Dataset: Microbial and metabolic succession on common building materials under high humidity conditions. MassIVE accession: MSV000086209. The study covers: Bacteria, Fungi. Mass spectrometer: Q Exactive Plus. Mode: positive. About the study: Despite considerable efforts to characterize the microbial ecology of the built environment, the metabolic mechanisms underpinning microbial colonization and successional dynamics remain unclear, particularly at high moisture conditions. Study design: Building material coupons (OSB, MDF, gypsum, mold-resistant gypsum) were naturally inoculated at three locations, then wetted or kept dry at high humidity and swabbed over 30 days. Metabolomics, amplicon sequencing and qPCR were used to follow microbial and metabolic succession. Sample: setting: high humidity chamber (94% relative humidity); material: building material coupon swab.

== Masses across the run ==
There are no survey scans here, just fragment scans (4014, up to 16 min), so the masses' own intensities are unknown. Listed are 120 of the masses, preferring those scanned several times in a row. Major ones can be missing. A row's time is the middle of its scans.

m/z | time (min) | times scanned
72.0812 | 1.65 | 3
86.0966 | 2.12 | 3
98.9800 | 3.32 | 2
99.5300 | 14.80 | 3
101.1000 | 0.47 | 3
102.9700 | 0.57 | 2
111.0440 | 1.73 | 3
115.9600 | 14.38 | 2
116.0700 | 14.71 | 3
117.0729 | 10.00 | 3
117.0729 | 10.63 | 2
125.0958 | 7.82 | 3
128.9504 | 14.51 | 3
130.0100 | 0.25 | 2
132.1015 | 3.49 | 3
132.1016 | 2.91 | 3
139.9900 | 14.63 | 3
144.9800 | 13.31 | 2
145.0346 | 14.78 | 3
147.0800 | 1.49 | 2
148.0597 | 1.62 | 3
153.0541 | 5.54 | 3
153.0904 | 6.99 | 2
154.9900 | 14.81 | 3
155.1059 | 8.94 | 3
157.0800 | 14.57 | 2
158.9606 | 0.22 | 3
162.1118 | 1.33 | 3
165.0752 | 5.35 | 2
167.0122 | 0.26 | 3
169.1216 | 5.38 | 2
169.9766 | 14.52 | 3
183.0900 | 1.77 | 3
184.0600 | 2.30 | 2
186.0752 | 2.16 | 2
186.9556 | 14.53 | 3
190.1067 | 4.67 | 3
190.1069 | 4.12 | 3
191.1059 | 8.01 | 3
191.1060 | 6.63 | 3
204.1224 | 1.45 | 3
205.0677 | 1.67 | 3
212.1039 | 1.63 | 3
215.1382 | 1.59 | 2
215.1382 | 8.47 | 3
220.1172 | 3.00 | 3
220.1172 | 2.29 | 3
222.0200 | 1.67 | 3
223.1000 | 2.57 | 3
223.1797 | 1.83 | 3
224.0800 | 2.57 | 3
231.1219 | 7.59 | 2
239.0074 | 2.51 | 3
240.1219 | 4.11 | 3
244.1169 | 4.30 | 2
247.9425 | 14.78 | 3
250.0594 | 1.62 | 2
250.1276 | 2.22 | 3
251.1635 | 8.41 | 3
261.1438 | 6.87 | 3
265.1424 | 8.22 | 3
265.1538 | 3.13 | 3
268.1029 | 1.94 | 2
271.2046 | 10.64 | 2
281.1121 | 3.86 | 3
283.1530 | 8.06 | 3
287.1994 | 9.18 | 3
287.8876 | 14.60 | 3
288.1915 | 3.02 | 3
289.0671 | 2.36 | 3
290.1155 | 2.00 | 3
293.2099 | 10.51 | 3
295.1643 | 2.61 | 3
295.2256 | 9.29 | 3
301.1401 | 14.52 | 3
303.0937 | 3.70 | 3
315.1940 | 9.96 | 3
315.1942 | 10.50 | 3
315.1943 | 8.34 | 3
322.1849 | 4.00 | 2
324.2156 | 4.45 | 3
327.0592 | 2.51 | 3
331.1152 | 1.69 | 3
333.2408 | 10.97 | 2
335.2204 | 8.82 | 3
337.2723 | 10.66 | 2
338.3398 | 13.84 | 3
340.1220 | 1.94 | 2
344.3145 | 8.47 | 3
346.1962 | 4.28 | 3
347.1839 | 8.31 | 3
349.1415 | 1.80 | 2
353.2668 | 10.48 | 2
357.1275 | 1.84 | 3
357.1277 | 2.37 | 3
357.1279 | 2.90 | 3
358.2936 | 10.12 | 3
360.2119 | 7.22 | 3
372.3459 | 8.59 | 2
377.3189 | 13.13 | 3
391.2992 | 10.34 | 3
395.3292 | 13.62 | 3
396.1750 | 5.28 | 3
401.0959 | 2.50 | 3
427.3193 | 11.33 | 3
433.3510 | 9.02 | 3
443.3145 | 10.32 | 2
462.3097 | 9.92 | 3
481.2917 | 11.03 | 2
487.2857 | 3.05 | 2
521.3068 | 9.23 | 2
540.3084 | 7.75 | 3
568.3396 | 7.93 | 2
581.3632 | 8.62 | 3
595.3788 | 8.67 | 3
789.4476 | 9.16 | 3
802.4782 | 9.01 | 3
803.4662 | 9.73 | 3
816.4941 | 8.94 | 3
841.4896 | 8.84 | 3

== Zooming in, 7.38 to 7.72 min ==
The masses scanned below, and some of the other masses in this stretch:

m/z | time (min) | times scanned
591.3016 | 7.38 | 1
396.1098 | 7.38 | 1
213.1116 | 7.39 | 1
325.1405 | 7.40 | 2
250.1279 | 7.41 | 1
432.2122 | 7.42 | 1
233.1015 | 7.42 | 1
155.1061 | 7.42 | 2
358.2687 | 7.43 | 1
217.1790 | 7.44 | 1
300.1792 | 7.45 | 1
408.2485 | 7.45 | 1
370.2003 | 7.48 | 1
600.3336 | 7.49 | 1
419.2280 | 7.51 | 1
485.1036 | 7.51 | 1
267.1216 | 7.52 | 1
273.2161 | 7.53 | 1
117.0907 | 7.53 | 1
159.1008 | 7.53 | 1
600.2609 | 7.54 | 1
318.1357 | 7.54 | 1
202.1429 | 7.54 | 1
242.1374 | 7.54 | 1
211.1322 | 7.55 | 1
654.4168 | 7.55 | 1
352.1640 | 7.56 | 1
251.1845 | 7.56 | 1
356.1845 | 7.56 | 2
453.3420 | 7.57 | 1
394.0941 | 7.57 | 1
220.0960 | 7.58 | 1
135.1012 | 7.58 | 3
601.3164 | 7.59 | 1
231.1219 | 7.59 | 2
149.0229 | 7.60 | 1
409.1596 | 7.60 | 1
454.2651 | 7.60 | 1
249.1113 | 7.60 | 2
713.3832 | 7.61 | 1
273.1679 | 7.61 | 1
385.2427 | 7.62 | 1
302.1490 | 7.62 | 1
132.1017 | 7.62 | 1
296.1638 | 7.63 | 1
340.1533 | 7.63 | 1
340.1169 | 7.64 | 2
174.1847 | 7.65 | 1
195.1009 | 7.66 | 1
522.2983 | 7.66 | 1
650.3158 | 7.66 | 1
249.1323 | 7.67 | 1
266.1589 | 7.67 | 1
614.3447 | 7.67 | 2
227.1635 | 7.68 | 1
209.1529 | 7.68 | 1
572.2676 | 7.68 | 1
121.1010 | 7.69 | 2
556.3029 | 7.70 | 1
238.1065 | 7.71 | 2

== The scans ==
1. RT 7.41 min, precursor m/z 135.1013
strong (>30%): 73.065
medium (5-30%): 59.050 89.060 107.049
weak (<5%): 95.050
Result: [M+H]+ of C6H14O3, probably 2-(2-Ethoxyethoxy)ethanol, CCOCCOCCO. Likely class: Organooxygen compounds.
Fragment ions:
  59.050 = C3H7O+
  73.065 = C4H9O+ from *CCOCC
  89.060 = C4H9O2+
Possible structures for C6H14O3 [M+H]+ (probability):
  2-(2-Ethoxyethoxy)ethanol, CCOCCOCCO 0.80
  not listed 0.20

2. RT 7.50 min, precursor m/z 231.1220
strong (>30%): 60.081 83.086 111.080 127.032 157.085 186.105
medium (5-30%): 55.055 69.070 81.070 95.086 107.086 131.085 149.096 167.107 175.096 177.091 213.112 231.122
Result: C11H19O5+; most likely C11H18O5 as [M+H]+. No structure assigned. This scan alone may not settle the call.
Fragment ions:
  55.055 = C4H7+
  69.070 = C5H9+
  81.070 = C6H9+
  83.086 = C6H11+
  95.086 = C7H11+
  107.086 = C8H11+
  111.080 = C7H11O+
  131.085 = C10H11+
  149.096 = C10H13O+
  157.085 = C8H13O3+
  167.107 = C10H15O2+
  175.096 = C8H15O4+
  177.091 = C11H13O2+
  213.112 = C11H17O4+
  231.122 = C11H19O5+ (precursor)

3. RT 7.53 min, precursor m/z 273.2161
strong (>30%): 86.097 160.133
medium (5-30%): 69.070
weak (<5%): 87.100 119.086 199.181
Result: C14H29N2O3+; most likely C14H28N2O3 as [M+H]+. No structure assigned. Likely class: Carboxylic acids and derivatives.
Fragment ions:
  69.070 = C5H9+
  86.097 = C5H12N+
  160.133 = C8H18NO2+

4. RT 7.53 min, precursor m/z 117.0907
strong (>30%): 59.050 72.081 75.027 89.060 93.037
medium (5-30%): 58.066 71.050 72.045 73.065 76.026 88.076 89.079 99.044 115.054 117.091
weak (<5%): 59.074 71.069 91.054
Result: C6H13O2+; most likely C6H12O2 as [M+H]+. No structure assigned. Much of the strong signal is not assigned to this ion.

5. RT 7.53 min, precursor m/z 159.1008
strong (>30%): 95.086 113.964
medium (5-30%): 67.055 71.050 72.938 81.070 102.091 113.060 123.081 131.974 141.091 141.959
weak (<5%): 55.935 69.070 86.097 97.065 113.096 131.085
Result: C8H15O3+; most likely C8H14O3 as [M+H]+. No structure assigned.
Fragment ions:
  67.055 = C5H7+
  71.050 = C4H7O+
  81.070 = C6H9+
  95.086 = C7H11+
  113.060 = C6H9O2+
  123.081 = C8H11O+
  141.091 = C8H13O2+

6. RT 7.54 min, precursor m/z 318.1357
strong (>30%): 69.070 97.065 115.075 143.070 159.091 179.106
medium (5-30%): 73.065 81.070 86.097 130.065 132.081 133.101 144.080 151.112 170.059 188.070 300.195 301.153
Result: Ion formula probably C14H24NO5S+.
Fragment ions:
  69.070 = C5H9+
  73.065 = C4H9O+
  81.070 = C6H9+
  86.097 = C5H12N+
  97.065 = C6H9O+
  115.075 = C6H11O2+
  130.065 = C9H8N+
  132.081 = C9H10N+
  133.101 = C10H13+
  143.070 = C7H11O3+
  144.080 = C10H10N+
  151.112 = C10H15O+
  170.059 = C11H8NO+
  179.106 = C11H15O2+
  188.070 = C11H10NO2+

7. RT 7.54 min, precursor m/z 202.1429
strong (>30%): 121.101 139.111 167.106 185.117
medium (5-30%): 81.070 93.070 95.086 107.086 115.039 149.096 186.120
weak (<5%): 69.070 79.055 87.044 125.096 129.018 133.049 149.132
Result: C10H20NO3+; most likely C10H16O3 as [M+NH4]+. No structure assigned.
Fragment ions:
  81.070 = C6H9+
  93.070 = C7H9+
  95.086 = C7H11+
  107.086 = C8H11+
  115.039 = C5H7O3+
  121.101 = C9H13+
  139.111 = C9H15O+
  149.096 = C10H13O+
  167.106 = C10H15O2+
  185.117 = C10H17O3+

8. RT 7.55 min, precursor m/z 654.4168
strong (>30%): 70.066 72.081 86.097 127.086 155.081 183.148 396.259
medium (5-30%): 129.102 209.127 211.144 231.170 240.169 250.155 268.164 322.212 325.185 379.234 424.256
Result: Low-mass fragments fit 129.102 C6H13N2O+, 127.086 C6H11N2O+, 86.097 C5H12N+, 72.081 C4H10N+, 70.066 C4H8N+.

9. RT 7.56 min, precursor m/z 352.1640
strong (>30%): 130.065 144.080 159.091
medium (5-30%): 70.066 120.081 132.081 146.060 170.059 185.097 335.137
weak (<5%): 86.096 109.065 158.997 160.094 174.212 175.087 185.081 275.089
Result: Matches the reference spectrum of Trp-Phe. Formula C20H21N3O3, ion [M+H]+, structure NC(Cc1c[nH]c2ccccc12)C(=O)NC(Cc1ccccc1)C(=O)O. Compound class: Carboxylic acids and derivatives.
Fragment ions:
  120.081 = C8H10N+ phenylalanine immonium
  130.065 = C9H8N+ indolylmethyl (quinolinium)
  132.081 = C9H10N+ from *Cc1c[nH]c2ccccc12
  144.080 = C10H10N+
  146.060 = C9H8NO+
  159.091 = C10H11N2+ tryptophan immonium
  170.059 = C11H8NO+
  175.087 = C10H11N2O+
  335.137 = C20H19N2O3+

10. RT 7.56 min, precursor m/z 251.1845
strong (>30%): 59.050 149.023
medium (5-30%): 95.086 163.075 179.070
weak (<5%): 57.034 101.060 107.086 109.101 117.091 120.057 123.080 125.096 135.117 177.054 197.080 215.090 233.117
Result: C12H27O5+; most likely C12H26O5 as [M+H]+. No structure assigned. This scan alone may not settle the call.
Fragment ions:
  57.034 = C3H5O+
  59.050 = C3H7O+
  95.086 = C7H11+
  101.060 = C5H9O2+
  107.086 = C8H11+
  117.091 = C6H13O2+
  125.096 = C8H13O+
  135.117 = C10H15+
Possible structures for C12H26O5 [M+H]+ (probability):
  Tetrapropylene glycol, CC(O)COC(C)COC(C)COC(C)CO 0.22
  CC(O)COC(C)COCC(C)OCC(C)O 0.07
  not listed 0.71

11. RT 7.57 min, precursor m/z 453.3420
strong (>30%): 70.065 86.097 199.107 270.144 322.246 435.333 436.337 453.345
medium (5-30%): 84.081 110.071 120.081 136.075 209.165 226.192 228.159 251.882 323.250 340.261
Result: Ion formula probably C24H45N4O4+.
Fragment ions:
  70.065 = C4H8N+
  84.081 = C5H10N+
  86.097 = C5H12N+
  110.071 = C5H8N3+
  120.081 = C8H10N+
  136.075 = C8H10NO+
  199.107 = C9H15N2O3+
  209.165 = C12H21N2O+
  228.159 = C12H22NO3+
  270.144 = C12H20N3O4+
  435.333 = C24H43N4O3+
  453.345 = C24H45N4O4+ (precursor)
Possible structures for C24H44N4O4 [M+H]+ (probability):
  O=C1CCCCCNC(=O)CCCCCNC(=O)CCCCCNC(=O)CCCCCN1 0.20
  CCC(C)C1NC(=O)C(CC(C)C)NC(=O)C(C(C)CC)NC(=O)C(CC(C)C)NC1=O 0.11
  not listed 0.69

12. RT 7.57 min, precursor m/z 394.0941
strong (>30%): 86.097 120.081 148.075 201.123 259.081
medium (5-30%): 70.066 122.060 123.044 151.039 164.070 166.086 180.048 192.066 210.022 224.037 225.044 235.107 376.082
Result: Low-mass fragments fit 123.044 C7H7O2+, 122.060 C7H8NO+, 120.081 C8H10N+, 86.097 C5H12N+, 70.066 C4H8N+.

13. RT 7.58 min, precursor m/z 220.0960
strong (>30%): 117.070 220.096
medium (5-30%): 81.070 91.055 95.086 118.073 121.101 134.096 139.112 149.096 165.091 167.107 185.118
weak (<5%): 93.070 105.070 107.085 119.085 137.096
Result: The ion is C12H14NO3+.
Fragment ions:
  81.070 = C6H9+
  91.055 = C7H7+
  95.086 = C7H11+
  117.070 = C9H9+
  119.085 = C9H11+
  121.101 = C9H13+
  134.096 = C9H12N+
  149.096 = C10H13O+
  165.091 = C10H13O2+
  220.096 = C12H14NO3+ (precursor)

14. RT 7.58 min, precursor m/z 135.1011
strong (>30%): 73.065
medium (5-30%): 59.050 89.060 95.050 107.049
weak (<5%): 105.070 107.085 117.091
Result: [M+H]+ of C6H14O3, probably 2-(2-Ethoxyethoxy)ethanol, CCOCCOCCO. Likely class: Organooxygen compounds.
Fragment ions:
  59.050 = C3H7O+
  73.065 = C4H9O+ from *CCOCC
  89.060 = C4H9O2+
Possible structures for C6H14O3 [M+H]+ (probability):
  2-(2-Ethoxyethoxy)ethanol, CCOCCOCCO 0.80
  not listed 0.20

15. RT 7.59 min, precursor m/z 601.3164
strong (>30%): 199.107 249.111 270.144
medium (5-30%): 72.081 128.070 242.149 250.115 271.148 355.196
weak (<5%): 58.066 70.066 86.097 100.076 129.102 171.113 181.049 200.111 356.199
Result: Low-mass fragments fit 128.070 C6H10NO2+, 72.081 C4H10N+.

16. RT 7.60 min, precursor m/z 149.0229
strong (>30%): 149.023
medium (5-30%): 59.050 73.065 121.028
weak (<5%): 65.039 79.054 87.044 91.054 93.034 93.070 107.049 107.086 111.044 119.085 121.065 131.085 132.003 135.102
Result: The ion is C8H5O3+. This scan alone may not settle the call.

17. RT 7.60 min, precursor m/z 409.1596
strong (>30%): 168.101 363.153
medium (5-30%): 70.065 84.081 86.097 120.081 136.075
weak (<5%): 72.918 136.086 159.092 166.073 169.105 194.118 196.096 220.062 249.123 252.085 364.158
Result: Low-mass fragments fit 136.075 C8H10NO+, 120.081 C8H10N+, 86.097 C5H12N+, 84.081 C5H10N+, 70.065 C4H8N+.

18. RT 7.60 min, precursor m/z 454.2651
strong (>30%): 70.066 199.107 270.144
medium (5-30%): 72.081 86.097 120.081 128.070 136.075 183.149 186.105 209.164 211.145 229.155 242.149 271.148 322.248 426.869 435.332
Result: Ion formula probably C21H36N5O6+.
Fragment ions:
  70.066 = C4H8N+
  72.081 = C4H10N+
  86.097 = C5H12N+
  120.081 = C8H10N+
  128.070 = C6H10NO2+
  136.075 = C8H10NO+
  183.149 = C10H19N2O+
  199.107 = C9H15N2O3+
  209.164 = C12H21N2O+
  211.145 = C11H19N2O2+
  229.155 = C11H21N2O3+
  242.149 = C11H20N3O3+
  270.144 = C12H20N3O4+
  322.248 = C18H32N3O2+

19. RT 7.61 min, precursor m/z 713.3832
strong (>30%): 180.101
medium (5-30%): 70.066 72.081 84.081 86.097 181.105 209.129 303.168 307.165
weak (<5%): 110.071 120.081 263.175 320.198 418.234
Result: Low-mass fragments fit 86.097 C5H12N+, 84.081 C5H10N+, 72.081 C4H10N+, 70.066 C4H8N+.

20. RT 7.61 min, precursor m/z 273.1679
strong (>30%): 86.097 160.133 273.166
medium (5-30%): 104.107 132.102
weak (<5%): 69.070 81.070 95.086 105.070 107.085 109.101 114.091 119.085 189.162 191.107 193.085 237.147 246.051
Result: Low-mass fragments fit 119.085 C9H11+, 114.091 C6H12NO+, 109.101 C8H13+, 107.085 C8H11+, 105.070 C8H9+, 104.107 C5H14NO+, 95.086 C7H11+, 86.097 C5H12N+, 81.070 C6H9+.

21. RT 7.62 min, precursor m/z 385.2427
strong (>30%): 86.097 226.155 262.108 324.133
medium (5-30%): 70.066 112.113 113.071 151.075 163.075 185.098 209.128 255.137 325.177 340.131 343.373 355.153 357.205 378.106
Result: Low-mass fragments fit 113.071 C5H9N2O+, 112.113 C7H14N+, 86.097 C5H12N+, 70.066 C4H8N+.

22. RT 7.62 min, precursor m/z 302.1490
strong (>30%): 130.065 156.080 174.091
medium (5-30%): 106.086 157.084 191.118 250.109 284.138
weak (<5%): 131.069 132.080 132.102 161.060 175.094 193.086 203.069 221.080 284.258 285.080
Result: C16H20N3O3+; most likely C16H19N3O3 as [M+H]+. No structure assigned.
Fragment ions:
  106.086 = C4H12NO2+
  130.065 = C9H8N+
  132.102 = C6H14NO2+
  156.080 = C11H10N+
  161.060 = C10H9O2+
  174.091 = C11H12NO+
  191.118 = C11H15N2O+
  284.138 = C16H18N3O2+

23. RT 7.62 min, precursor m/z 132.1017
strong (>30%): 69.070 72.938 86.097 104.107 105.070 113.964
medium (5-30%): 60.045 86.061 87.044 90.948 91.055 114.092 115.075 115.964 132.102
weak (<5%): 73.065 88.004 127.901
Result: C6H14NO2+; most likely C6H13NO2 as [M+H]+. No structure assigned. Much of the strong signal is not assigned to this ion.

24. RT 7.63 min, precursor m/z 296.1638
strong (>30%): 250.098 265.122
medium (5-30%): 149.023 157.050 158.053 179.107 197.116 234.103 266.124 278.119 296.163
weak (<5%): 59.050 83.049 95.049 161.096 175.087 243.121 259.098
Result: The ion is C19H22NO2+.
Fragment ions:
  179.107 = C11H15O2+
  234.103 = C17H14O+•
  250.098 = C17H14O2+•
  265.122 = C18H17O2+
  296.163 = C19H22NO2+ (precursor)

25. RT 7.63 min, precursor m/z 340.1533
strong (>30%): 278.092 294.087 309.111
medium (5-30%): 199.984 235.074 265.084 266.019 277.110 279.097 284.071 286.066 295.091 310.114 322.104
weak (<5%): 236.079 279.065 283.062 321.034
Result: Likely Nantenine, COc1cc2c3c(c1OC)-c1cc4c(cc1CC3N(C)CC2)OCO4 or a close isomer (C20H21NO4, [M+H]+). Likely class: Aporphines.
Fragment ions:
  235.074 = C16H11O2+
  277.110 = C18H15NO2+•
  278.092 = C18H14O3+•
  294.087 = C18H14O4+•
  309.111 = C19H17O4+
Possible structures for C20H21NO4 [M+H]+ (probability):
  Nantenine, COc1cc2c3c(c1OC)-c1cc4c(cc1CC3N(C)CC2)OCO4 0.49
  COc1cc2c3c(c1OC)-c1c(ccc4c1OCO4)CC3N(C)CC2 0.04
  CNCCc1cc(OC)c(OC)c2c1ccc1cc3c(cc12)OCO3 0.04
  Eschscholtzidine, COc1cc2c(cc1OC)C1Cc3cc4c(cc3C(C2)N1C)OCO4 0.03
  not listed 0.40

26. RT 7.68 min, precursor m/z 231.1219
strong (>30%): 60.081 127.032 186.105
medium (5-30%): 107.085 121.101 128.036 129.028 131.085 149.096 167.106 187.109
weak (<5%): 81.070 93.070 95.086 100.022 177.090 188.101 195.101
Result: The ion is C11H19O5+. This scan alone may not settle the call. Much of the strong signal is not assigned to this ion.

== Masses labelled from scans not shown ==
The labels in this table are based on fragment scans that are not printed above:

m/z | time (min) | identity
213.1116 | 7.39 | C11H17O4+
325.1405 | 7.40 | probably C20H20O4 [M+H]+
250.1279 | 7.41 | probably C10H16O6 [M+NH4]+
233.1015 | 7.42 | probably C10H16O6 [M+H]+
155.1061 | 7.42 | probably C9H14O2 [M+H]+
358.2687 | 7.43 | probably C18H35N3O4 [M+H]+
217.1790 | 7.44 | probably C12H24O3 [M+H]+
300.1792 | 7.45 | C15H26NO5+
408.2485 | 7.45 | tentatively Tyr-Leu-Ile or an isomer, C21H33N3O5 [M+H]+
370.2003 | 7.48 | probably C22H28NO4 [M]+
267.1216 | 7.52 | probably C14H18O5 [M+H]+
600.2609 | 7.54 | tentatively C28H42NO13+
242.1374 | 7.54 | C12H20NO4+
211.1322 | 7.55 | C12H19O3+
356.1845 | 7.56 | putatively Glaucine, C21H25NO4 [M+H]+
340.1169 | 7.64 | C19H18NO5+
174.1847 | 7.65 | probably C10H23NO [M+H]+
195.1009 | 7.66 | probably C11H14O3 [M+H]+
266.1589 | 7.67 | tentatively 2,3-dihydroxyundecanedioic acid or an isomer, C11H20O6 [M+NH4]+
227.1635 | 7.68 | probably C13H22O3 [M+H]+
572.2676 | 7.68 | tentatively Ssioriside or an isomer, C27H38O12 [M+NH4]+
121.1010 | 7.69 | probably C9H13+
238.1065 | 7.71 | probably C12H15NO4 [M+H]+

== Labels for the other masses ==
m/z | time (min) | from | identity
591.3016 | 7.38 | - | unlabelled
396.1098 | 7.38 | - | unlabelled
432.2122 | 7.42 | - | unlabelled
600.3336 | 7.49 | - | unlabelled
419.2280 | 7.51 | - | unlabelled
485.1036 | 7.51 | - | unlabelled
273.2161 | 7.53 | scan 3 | probably C14H28N2O3 [M+H]+
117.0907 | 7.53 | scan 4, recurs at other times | probably C6H12O2 [M+H]+ (the spectrum may be mixed) (perhaps background, or a peak's tail)
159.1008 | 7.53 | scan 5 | probably C8H14O3 [M+H]+
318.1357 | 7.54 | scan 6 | tentatively C14H24NO5S+
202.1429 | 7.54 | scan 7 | probably C10H16O3 [M+NH4]+
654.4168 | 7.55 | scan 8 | unlabelled
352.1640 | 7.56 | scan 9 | putatively Trp-Phe, C20H21N3O3 [M+H]+
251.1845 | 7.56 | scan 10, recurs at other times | probably C12H26O5 [M+H]+ (perhaps background, or a peak's tail)
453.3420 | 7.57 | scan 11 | tentatively C24H45N4O4+
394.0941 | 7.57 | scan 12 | unlabelled
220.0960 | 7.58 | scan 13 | C12H14NO3+
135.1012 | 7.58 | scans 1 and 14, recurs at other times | likely 2-(2-Ethoxyethoxy)ethanol, C6H14O3 [M+H]+, usually a lab contaminant (perhaps background, or a peak's tail)
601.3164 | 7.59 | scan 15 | unlabelled
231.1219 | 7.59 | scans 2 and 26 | probably C11H18O5 [M+H]+
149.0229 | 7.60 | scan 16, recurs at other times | probably C8H5O3+ (perhaps background, or a peak's tail)
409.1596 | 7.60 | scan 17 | unlabelled
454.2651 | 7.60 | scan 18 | tentatively C21H36N5O6+
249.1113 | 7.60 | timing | probably [M+H-H2O]+ of the molecule that gives 267.1216 (C14H18O5)
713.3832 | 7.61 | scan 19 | unlabelled
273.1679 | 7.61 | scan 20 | unlabelled
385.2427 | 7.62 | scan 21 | unlabelled
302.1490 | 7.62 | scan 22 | probably C16H19N3O3 [M+H]+
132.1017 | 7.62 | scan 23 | probably C6H13NO2 [M+H]+ (the spectrum may be mixed)
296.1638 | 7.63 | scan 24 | C19H22NO2+
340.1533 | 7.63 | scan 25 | likely Nantenine or an isomer, C20H21NO4 [M+H]+
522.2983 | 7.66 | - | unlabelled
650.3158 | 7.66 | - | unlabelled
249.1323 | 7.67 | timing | probably [M+H]+ of the molecule that gives 266.1589 (tentatively 2,3-dihydroxyundecanedioic acid or an isomer)
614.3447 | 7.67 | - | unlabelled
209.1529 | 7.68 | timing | probably [M+H-H2O]+ of the molecule that gives 227.1635 (C13H22O3)
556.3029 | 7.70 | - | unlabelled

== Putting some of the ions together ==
- At 7.52 min, 2 masses probably come from one molecule, C14H18O5: 267.1216 [M+H]+ and 249.1113 [M+H-H2O]+.
- At 7.67 min, 2 masses probably come from one molecule, tentatively 2,3-dihydroxyundecanedioic acid or an isomer (C11H20O6): 266.1589 [M+NH4]+ and 249.1323 [M+H]+.
- At 7.68 min, 2 masses probably come from one molecule, C13H22O3: 227.1635 [M+H]+ and 209.1529 [M+H-H2O]+.